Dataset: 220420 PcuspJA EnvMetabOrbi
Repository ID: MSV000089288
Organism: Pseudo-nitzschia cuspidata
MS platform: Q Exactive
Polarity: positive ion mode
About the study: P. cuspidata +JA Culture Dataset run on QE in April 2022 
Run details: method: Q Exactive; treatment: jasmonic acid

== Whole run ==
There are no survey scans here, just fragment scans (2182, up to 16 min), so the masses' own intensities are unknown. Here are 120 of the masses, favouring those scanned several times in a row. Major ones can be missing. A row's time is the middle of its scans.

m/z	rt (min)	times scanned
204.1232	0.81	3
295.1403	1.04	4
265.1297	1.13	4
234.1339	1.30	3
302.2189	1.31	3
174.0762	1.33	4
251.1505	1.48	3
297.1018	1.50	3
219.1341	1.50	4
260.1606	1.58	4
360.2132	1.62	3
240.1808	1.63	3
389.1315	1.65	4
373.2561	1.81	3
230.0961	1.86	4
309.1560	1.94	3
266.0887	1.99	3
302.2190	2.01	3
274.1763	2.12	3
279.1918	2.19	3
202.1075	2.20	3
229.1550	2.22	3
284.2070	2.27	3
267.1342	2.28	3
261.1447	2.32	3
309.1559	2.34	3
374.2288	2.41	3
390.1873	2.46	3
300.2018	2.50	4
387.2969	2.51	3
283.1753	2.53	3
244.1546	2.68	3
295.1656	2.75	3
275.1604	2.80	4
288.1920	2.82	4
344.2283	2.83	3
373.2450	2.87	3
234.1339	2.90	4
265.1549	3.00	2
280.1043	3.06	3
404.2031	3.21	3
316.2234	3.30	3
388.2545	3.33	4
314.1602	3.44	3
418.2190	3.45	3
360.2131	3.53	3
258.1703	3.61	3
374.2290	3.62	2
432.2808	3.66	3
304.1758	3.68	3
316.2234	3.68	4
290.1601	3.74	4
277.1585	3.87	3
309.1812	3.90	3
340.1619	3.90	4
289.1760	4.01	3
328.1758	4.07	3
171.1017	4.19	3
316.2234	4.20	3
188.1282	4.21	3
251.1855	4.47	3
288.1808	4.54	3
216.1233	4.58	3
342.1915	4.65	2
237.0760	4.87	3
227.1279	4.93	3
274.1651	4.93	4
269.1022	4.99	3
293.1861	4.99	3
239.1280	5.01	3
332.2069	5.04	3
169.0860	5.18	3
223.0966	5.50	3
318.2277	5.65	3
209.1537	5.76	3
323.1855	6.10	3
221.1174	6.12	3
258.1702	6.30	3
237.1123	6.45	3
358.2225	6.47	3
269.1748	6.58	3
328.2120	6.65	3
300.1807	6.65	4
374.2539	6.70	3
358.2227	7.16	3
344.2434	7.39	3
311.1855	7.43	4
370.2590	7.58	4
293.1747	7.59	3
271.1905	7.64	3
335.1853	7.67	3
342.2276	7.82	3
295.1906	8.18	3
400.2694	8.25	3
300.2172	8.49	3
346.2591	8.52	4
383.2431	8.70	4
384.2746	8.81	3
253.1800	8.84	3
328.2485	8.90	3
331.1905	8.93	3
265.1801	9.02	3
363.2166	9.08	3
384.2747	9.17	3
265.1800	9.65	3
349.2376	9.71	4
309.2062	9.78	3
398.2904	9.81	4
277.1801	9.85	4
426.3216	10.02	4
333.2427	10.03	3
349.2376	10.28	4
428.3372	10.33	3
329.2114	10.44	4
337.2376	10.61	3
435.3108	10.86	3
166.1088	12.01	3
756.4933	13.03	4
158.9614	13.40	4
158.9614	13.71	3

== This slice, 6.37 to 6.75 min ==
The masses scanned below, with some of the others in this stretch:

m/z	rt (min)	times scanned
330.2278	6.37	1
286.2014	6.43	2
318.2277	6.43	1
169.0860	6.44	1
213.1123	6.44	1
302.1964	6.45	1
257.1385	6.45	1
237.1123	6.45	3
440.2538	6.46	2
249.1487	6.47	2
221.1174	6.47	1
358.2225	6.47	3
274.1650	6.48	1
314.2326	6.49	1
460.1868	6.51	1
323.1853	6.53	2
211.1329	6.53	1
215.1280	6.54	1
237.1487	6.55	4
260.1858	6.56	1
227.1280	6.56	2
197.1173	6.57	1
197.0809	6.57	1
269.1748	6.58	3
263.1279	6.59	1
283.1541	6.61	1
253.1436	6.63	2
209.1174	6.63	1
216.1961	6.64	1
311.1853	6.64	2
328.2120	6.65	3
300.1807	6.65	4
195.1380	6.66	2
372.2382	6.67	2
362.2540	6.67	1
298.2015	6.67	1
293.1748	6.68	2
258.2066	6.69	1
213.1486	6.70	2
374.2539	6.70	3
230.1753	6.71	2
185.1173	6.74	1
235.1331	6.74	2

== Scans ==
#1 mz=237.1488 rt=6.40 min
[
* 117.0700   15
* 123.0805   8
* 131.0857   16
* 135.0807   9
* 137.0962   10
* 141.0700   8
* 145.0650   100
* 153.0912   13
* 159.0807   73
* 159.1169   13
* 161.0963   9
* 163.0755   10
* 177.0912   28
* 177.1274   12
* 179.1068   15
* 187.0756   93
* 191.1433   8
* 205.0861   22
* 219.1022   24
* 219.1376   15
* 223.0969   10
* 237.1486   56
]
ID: Composition C14H21O3+; not identified further.

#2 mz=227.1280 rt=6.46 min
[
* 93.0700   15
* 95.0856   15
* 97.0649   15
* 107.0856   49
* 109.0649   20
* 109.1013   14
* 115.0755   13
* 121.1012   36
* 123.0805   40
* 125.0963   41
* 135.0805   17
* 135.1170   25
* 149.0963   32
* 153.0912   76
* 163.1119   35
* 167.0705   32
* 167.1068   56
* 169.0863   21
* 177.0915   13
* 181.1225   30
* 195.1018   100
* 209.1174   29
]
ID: Composition C12H19O4+; not identified further. Confidence 1.00.
Assigned peaks:
- 93.0700 C7H9+
- 95.0856 C7H11+
- 97.0649 C6H9O+
- 107.0856 C8H11+
- 109.0649 C7H9O+
- 109.1013 C8H13+
- 115.0755 C6H11O2+
- 125.0963 C8H13O+
- 135.0805 C9H11O+
- 135.1170 C10H15+
- 149.0963 C10H13O+
- 153.0912 C9H13O2+
- 163.1119 C11H15O+
- 167.0705 C9H11O3+
- 167.1068 C10H15O2+
- 169.0863 C9H13O3+
- 177.0915 C11H13O2+
- 181.1225 C11H17O2+
- 195.1018 C11H15O3+
- 209.1174 C12H17O3+

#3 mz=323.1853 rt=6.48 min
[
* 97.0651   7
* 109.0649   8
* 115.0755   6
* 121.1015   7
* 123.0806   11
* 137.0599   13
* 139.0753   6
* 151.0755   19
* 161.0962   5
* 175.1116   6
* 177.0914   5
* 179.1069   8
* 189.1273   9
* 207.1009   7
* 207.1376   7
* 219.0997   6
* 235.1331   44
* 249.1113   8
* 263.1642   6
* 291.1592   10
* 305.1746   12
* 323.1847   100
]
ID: Composition C18H27O5+; not identified further. Confidence 0.97.
Assigned peaks:
- 97.0651 C6H9O+
- 109.0649 C7H9O+
- 115.0755 C6H11O2+
- 137.0599 C8H9O2+
- 139.0753 C8H11O2+
- 151.0755 C9H11O2+
- 161.0962 C11H13O+
- 175.1116 C12H15O+
- 177.0914 C11H13O2+
- 179.1069 C11H15O2+
- 189.1273 C13H17O+
- 207.1009 C12H15O3+
- 207.1376 C13H19O2+
- 235.1331 C14H19O3+
- 263.1642 C16H23O3+
- 291.1592 C17H23O4+
- 305.1746 C18H25O4+
- 323.1847 C18H27O5+ (precursor)

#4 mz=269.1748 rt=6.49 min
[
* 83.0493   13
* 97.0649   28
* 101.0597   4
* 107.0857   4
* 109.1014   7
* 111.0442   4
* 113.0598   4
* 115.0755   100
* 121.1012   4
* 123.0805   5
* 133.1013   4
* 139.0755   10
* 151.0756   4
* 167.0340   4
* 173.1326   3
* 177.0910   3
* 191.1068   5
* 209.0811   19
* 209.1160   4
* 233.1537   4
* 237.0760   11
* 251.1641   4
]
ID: Composition C15H25O4+; not identified further. Confidence 0.99.
Assigned peaks:
- 83.0493 C5H7O+
- 97.0649 C6H9O+
- 109.1014 C8H13+
- 111.0442 C6H7O2+
- 115.0755 C6H11O2+
- 139.0755 C8H11O2+
- 191.1068 C12H15O2+

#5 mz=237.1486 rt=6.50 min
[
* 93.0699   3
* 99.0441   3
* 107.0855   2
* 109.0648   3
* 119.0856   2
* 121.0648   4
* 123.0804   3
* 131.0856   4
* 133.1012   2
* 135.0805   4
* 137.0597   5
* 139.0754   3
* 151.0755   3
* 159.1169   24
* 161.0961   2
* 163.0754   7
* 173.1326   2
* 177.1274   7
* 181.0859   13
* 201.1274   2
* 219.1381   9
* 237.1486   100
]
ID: Likely formula C14H20O3 ([M+H]+, ion C14H21O3+). Confidence 0.90.
Assigned peaks:
- 93.0699 C7H9+
- 99.0441 C5H7O2+
- 107.0855 C8H11+
- 109.0648 C7H9O+
- 119.0856 C9H11+
- 121.0648 C8H9O+
- 131.0856 C10H11+
- 135.0805 C9H11O+
- 137.0597 C8H9O2+
- 139.0754 C8H11O2+
- 151.0755 C9H11O2+
- 159.1169 C12H15+
- 161.0961 C11H13O+
- 163.0754 C10H11O2+
- 173.1326 C13H17+
- 177.1274 C12H17O+
- 181.0859 C10H13O3+
- 201.1274 C14H17O+
- 219.1381 C14H19O2+
- 237.1486 C14H21O3+ (precursor)

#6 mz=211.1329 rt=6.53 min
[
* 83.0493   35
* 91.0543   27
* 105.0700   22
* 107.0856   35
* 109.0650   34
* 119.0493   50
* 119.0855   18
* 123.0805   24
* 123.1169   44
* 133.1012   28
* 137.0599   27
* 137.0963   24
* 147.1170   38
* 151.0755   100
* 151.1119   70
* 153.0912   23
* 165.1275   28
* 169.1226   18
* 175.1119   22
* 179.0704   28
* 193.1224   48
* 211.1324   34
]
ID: Composition C12H19O3+; not identified further. Confidence 1.00.
Assigned peaks:
- 83.0493 C5H7O+
- 91.0543 C7H7+
- 105.0700 C8H9+
- 107.0856 C8H11+
- 109.0650 C7H9O+
- 119.0855 C9H11+
- 123.1169 C9H15+
- 137.0599 C8H9O2+
- 147.1170 C11H15+
- 151.0755 C9H11O2+
- 151.1119 C10H15O+
- 153.0912 C9H13O2+
- 165.1275 C11H17O+
- 169.1226 C10H17O2+
- 175.1119 C12H15O+
- 193.1224 C12H17O2+
- 211.1324 C12H19O3+ (precursor)

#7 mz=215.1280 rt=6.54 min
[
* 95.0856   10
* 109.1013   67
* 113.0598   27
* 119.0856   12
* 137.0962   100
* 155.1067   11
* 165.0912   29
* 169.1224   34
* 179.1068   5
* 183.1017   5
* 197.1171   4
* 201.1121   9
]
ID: Composition C11H19O4+; not identified further. Confidence 1.00.
Assigned peaks:
- 95.0856 C7H11+
- 109.1013 C8H13+
- 113.0598 C6H9O2+
- 119.0856 C9H11+
- 155.1067 C9H15O2+
- 165.0912 C10H13O2+
- 169.1224 C10H17O2+
- 179.1068 C11H15O2+
- 183.1017 C10H15O3+
- 197.1171 C11H17O3+
- 201.1121 C10H17O4+

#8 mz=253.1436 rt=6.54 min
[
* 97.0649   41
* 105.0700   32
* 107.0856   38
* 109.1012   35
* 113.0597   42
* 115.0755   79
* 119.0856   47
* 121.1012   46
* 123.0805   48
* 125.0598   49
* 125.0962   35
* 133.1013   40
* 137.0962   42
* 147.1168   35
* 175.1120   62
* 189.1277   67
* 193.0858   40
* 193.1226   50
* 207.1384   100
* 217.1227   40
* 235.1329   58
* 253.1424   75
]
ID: Likely formula C14H20O4 ([M+H]+, ion C14H21O4+). Confidence 0.83.
Assigned peaks:
- 97.0649 C6H9O+
- 105.0700 C8H9+
- 107.0856 C8H11+
- 109.1012 C8H13+
- 113.0597 C6H9O2+
- 115.0755 C6H11O2+
- 119.0856 C9H11+
- 125.0598 C7H9O2+
- 125.0962 C8H13O+
- 147.1168 C11H15+
- 175.1120 C12H15O+
- 189.1277 C13H17O+
- 193.0858 C11H13O3+
- 193.1226 C12H17O2+
- 207.1384 C13H19O2+
- 217.1227 C14H17O2+
- 235.1329 C14H19O3+
- 253.1424 C14H21O4+ (precursor)

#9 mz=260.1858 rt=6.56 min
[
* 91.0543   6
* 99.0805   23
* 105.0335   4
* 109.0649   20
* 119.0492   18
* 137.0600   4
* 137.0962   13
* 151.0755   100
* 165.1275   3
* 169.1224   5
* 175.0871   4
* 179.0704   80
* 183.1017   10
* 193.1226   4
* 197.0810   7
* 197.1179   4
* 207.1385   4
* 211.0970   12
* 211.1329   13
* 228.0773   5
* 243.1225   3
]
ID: Best ion formula, uncertain: C13H26NO4+. Some main peaks are unassigned, so the spectrum may be mixed.

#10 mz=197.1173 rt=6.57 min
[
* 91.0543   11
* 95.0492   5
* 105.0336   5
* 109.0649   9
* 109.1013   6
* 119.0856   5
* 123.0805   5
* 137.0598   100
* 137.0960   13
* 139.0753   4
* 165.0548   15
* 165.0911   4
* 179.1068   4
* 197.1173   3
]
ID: Composition C11H17O3+; not identified further. Confidence 1.00.
Assigned peaks:
- 91.0543 C7H7+
- 95.0492 C6H7O+
- 105.0336 C7H5O+
- 109.0649 C7H9O+
- 109.1013 C8H13+
- 119.0856 C9H11+
- 137.0598 C8H9O2+
- 139.0753 C8H11O2+
- 165.0911 C10H13O2+
- 179.1068 C11H15O2+
- 197.1173 C11H17O3+ (precursor)

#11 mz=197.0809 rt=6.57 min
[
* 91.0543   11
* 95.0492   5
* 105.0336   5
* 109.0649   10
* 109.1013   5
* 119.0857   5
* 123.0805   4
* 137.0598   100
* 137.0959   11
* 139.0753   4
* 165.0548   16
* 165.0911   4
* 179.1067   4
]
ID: Composition C10H13O4+; not identified further. Confidence 1.00.
Assigned peaks:
- 91.0543 C7H7+
- 95.0492 C6H7O+
- 105.0336 C7H5O+
- 109.0649 C7H9O+
- 109.1013 C8H13+
- 119.0857 C9H11+
- 137.0598 C8H9O2+
- 139.0753 C8H11O2+
- 165.0548 C9H9O3+

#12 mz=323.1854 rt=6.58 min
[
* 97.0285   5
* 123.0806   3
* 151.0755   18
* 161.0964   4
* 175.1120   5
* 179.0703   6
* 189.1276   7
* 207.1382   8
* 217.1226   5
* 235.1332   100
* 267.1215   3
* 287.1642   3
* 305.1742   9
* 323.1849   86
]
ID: Composition C18H27O5+; not identified further. Confidence 1.00.
Assigned peaks:
- 97.0285 C5H5O2+
- 151.0755 C9H11O2+
- 175.1120 C12H15O+
- 179.0703 C10H11O3+
- 189.1276 C13H17O+
- 207.1382 C13H19O2+
- 217.1226 C14H17O2+
- 235.1332 C14H19O3+
- 305.1742 C18H25O4+
- 323.1849 C18H27O5+ (precursor)

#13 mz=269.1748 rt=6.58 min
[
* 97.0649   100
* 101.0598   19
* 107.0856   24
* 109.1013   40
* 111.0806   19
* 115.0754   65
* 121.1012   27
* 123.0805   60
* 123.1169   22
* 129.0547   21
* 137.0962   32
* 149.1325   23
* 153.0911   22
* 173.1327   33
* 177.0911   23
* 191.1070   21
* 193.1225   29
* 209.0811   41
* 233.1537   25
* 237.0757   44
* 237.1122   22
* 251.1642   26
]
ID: Composition C15H25O4+; not identified further. Confidence 0.99.
Assigned peaks:
- 97.0649 C6H9O+
- 101.0598 C5H9O2+
- 107.0856 C8H11+
- 109.1013 C8H13+
- 111.0806 C7H11O+
- 115.0754 C6H11O2+
- 123.1169 C9H15+
- 129.0547 C6H9O3+
- 149.1325 C11H17+
- 153.0911 C9H13O2+
- 173.1327 C13H17+
- 191.1070 C12H15O2+
- 193.1225 C12H17O2+
- 233.1537 C15H21O2+
- 251.1642 C15H23O3+

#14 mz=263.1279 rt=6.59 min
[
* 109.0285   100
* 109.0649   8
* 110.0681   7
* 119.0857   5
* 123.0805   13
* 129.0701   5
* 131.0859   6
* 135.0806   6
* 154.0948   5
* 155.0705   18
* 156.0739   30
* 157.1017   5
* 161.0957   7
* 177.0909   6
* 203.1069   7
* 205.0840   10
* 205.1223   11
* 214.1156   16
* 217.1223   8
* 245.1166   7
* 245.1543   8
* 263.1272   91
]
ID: Likely formula C15H18O4 ([M+H]+, ion C15H19O4+). Confidence 0.83.
Assigned peaks:
- 109.0285 C6H5O2+
- 109.0649 C7H9O+
- 119.0857 C9H11+
- 129.0701 C10H9+
- 131.0859 C10H11+
- 135.0806 C9H11O+
- 155.0705 C8H11O3+
- 157.1017 C12H13+
- 161.0957 C11H13O+
- 177.0909 C11H13O2+
- 203.1069 C13H15O2+
- 205.1223 C13H17O2+
- 217.1223 C14H17O2+
- 245.1166 C15H17O3+
- 263.1272 C15H19O4+ (precursor)

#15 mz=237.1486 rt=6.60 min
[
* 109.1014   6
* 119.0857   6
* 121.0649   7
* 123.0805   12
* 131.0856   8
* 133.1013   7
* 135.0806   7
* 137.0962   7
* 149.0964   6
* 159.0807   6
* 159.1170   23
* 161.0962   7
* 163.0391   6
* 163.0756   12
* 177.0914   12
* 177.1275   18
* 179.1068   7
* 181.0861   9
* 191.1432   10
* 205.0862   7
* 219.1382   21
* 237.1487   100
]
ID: Composition C14H21O3+; not identified further. Confidence 1.00.
Assigned peaks:
- 109.1014 C8H13+
- 119.0857 C9H11+
- 121.0649 C8H9O+
- 131.0856 C10H11+
- 135.0806 C9H11O+
- 149.0964 C10H13O+
- 159.0807 C11H11O+
- 159.1170 C12H15+
- 161.0962 C11H13O+
- 163.0756 C10H11O2+
- 177.0914 C11H13O2+
- 177.1275 C12H17O+
- 179.1068 C11H15O2+
- 181.0861 C10H13O3+
- 191.1432 C13H19O+
- 219.1382 C14H19O2+
- 237.1487 C14H21O3+ (precursor)

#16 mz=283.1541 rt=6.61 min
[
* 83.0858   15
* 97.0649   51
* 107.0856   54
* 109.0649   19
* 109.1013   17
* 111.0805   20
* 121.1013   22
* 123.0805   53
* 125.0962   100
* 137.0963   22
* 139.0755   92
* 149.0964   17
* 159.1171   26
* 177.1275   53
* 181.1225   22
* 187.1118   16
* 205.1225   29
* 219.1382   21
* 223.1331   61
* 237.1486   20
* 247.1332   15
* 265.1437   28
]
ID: Composition C15H23O5+; not identified further. Confidence 1.00.
Assigned peaks:
- 83.0858 C6H11+
- 97.0649 C6H9O+
- 107.0856 C8H11+
- 109.0649 C7H9O+
- 109.1013 C8H13+
- 111.0805 C7H11O+
- 125.0962 C8H13O+
- 139.0755 C8H11O2+
- 149.0964 C10H13O+
- 159.1171 C12H15+
- 177.1275 C12H17O+
- 181.1225 C11H17O2+
- 187.1118 C13H15O+
- 205.1225 C13H17O2+
- 219.1382 C14H19O2+
- 223.1331 C13H19O3+
- 237.1486 C14H21O3+
- 247.1332 C15H19O3+
- 265.1437 C15H21O4+

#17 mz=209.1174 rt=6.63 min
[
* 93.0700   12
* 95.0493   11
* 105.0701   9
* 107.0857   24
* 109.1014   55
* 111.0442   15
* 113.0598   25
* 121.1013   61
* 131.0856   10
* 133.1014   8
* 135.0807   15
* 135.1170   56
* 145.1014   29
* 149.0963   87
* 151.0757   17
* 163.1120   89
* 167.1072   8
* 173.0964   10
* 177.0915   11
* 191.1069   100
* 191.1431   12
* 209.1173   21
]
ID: Level 3: related to the [M+H-H2O]+ ion of 5-(6-Methyl-6-hydroxyheptyl)furan-2(5H)-one, CC(C)(O)CCCCCC1C=CC(=O)O1, with +O -H2 (+13.9793 Da). Ion formula C12H17O3+. The formula is firmer than the structure.
Assigned peaks:
- 93.0700 C7H9+
- 95.0493 C6H7O+
- 105.0701 C8H9+
- 107.0857 C8H11+
- 109.1014 C8H13+
- 111.0442 C6H7O2+
- 113.0598 C6H9O2+
- 131.0856 C10H11+
- 135.0807 C9H11O+
- 135.1170 C10H15+
- 149.0963 C10H13O+
- 163.1120 C11H15O+
- 173.0964 C12H13O+
- 191.1069 C12H15O2+
- 209.1173 C12H17O3+ (precursor)

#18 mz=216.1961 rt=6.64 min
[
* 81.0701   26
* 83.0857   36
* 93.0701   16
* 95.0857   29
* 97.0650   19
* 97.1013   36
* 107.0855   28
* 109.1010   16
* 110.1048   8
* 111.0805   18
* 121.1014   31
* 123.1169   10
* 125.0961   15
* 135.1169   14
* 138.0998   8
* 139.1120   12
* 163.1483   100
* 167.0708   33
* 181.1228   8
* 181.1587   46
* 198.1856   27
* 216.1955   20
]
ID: Composition C12H26NO2+; not identified further. Confidence 1.00.
Assigned peaks:
- 81.0701 C6H9+
- 83.0857 C6H11+
- 93.0701 C7H9+
- 95.0857 C7H11+
- 97.0650 C6H9O+
- 97.1013 C7H13+
- 107.0855 C8H11+
- 109.1010 C8H13+
- 111.0805 C7H11O+
- 123.1169 C9H15+
- 135.1169 C10H15+
- 139.1120 C9H15O+
- 163.1483 C12H19+
- 181.1587 C12H21O+
- 198.1856 C12H24NO+
- 216.1955 C12H26NO2+ (precursor)

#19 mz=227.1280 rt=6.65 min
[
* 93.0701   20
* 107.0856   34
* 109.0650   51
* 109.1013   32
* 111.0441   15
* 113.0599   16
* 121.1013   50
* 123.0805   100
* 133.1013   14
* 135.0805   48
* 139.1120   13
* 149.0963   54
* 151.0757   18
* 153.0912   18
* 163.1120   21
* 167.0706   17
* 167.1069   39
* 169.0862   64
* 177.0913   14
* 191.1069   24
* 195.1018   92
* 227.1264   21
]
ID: Likely formula C12H18O4 ([M+H]+, ion C12H19O4+). Confidence 0.87.
Assigned peaks:
- 93.0701 C7H9+
- 107.0856 C8H11+
- 109.0650 C7H9O+
- 109.1013 C8H13+
- 111.0441 C6H7O2+
- 113.0599 C6H9O2+
- 135.0805 C9H11O+
- 139.1120 C9H15O+
- 149.0963 C10H13O+
- 151.0757 C9H11O2+
- 153.0912 C9H13O2+
- 163.1120 C11H15O+
- 167.0706 C9H11O3+
- 167.1069 C10H15O2+
- 169.0862 C9H13O3+
- 177.0913 C11H13O2+
- 191.1069 C12H15O2+
- 195.1018 C11H15O3+
- 227.1264 C12H19O4+ (precursor)

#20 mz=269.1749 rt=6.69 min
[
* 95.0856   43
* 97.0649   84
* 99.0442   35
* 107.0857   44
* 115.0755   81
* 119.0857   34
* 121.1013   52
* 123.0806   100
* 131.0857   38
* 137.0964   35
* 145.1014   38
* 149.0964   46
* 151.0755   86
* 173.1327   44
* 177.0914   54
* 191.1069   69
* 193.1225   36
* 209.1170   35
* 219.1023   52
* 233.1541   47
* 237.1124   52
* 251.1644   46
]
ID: Composition C15H25O4+; not identified further. Confidence 0.99.
Assigned peaks:
- 95.0856 C7H11+
- 97.0649 C6H9O+
- 99.0442 C5H7O2+
- 107.0857 C8H11+
- 115.0755 C6H11O2+
- 119.0857 C9H11+
- 131.0857 C10H11+
- 145.1014 C11H13+
- 149.0964 C10H13O+
- 151.0755 C9H11O2+
- 173.1327 C13H17+
- 191.1069 C12H15O2+
- 193.1225 C12H17O2+
- 209.1170 C12H17O3+
- 233.1541 C15H21O2+
- 251.1644 C15H23O3+

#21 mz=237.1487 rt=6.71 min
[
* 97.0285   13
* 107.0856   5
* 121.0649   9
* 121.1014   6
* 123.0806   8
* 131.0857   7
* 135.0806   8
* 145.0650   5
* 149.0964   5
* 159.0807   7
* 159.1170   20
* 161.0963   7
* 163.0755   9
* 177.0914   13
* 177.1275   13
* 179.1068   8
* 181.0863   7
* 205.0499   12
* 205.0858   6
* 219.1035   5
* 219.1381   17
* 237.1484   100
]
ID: Composition C14H21O3+; not identified further. Confidence 1.00.
Assigned peaks:
- 97.0285 C5H5O2+
- 107.0856 C8H11+
- 121.0649 C8H9O+
- 131.0857 C10H11+
- 135.0806 C9H11O+
- 149.0964 C10H13O+
- 159.0807 C11H11O+
- 159.1170 C12H15+
- 161.0963 C11H13O+
- 163.0755 C10H11O2+
- 177.0914 C11H13O2+
- 177.1275 C12H17O+
- 179.1068 C11H15O2+
- 181.0863 C10H13O3+
- 219.1381 C14H19O2+
- 237.1484 C14H21O3+ (precursor)

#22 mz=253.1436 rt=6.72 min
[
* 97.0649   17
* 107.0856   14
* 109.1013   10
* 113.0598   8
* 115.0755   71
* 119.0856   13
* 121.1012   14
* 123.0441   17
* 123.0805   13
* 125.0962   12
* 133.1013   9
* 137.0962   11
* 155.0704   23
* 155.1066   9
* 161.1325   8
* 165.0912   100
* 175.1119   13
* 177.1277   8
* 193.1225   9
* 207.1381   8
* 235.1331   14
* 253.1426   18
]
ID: Composition C14H21O4+; not identified further. Confidence 0.98.
Assigned peaks:
- 97.0649 C6H9O+
- 107.0856 C8H11+
- 109.1013 C8H13+
- 113.0598 C6H9O2+
- 115.0755 C6H11O2+
- 119.0856 C9H11+
- 123.0441 C7H7O2+
- 125.0962 C8H13O+
- 155.0704 C8H11O3+
- 155.1066 C9H15O2+
- 161.1325 C12H17+
- 165.0912 C10H13O2+
- 175.1119 C12H15O+
- 177.1277 C12H17O+
- 193.1225 C12H17O2+
- 207.1381 C13H19O2+
- 235.1331 C14H19O3+
- 253.1426 C14H21O4+ (precursor)

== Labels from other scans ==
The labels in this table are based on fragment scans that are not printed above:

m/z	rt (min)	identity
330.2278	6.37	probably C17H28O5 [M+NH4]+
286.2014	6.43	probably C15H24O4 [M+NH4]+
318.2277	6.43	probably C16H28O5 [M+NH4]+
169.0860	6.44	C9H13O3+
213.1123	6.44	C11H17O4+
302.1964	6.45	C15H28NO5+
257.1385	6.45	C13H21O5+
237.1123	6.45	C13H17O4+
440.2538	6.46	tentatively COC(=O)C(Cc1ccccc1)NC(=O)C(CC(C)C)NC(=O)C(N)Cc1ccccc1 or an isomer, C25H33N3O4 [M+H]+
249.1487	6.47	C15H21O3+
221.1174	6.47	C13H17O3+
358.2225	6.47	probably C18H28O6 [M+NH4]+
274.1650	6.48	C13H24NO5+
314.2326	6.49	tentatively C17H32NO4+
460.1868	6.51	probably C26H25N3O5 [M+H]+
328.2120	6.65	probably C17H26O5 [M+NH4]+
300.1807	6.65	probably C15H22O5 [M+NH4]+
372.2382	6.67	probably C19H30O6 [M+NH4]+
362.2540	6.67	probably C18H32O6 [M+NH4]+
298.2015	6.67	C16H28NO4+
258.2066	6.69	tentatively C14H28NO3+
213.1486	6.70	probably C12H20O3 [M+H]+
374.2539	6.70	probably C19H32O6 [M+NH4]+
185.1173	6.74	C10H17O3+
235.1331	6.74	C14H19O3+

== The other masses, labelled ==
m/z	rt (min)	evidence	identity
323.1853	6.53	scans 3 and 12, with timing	probably [M+H-H2O]+ of the molecule that gives 358.2225 (C18H28O6)
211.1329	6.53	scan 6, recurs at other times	C12H19O3+ (perhaps background, or a peak's tail)
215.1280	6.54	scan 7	C11H19O4+
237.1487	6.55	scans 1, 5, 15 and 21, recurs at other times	probably C14H20O3 [M+H]+ (perhaps background, or a peak's tail)
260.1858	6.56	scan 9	tentatively C13H26NO4+ (the spectrum may be mixed)
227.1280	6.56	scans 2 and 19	probably C12H18O4 [M+H]+
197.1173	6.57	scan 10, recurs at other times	C11H17O3+ (perhaps background, or a peak's tail)
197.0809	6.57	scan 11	C10H13O4+
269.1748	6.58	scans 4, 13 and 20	C15H25O4+
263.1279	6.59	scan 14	probably C15H18O4 [M+H]+
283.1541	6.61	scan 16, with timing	probably [M+H]+ of the molecule that gives 300.1807 (C15H22O5)
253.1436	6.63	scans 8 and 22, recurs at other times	probably C14H20O4 [M+H]+ (perhaps background, or a peak's tail)
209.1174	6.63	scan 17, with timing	probably [M+H-H2O]+ of the molecule that gives 227.1280 (C12H18O4)
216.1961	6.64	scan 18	C12H26NO2+
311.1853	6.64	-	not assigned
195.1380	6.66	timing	probably [M+H-H2O]+ of the molecule that gives 213.1486 (C12H20O3)
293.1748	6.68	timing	probably [M+H-H2O]+ of the molecule that gives 328.2120 (C17H26O5)
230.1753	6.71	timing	probably [M+NH4]+ of the molecule that gives 213.1486 (C12H20O3)

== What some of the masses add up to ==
- At 6.47 min, 2 masses probably come from one molecule, C18H28O6: 358.2225 [M+NH4]+ and 323.1853 [M+H-H2O]+.
- At 6.56 min, 2 masses probably come from one molecule, C12H18O4: 227.1280 [M+H]+ and 209.1174 [M+H-H2O]+.
- At 6.65 min, 2 masses probably come from one molecule, C17H26O5: 328.2120 [M+NH4]+ and 293.1748 [M+H-H2O]+.
- At 6.65 min, 2 masses probably come from one molecule, C15H22O5: 300.1807 [M+NH4]+ and 283.1541 [M+H]+.
- At 6.70 min, 3 masses probably come from one molecule, C12H20O3: 213.1486 [M+H]+, 230.1753 [M+NH4]+ and 195.1380 [M+H-H2O]+.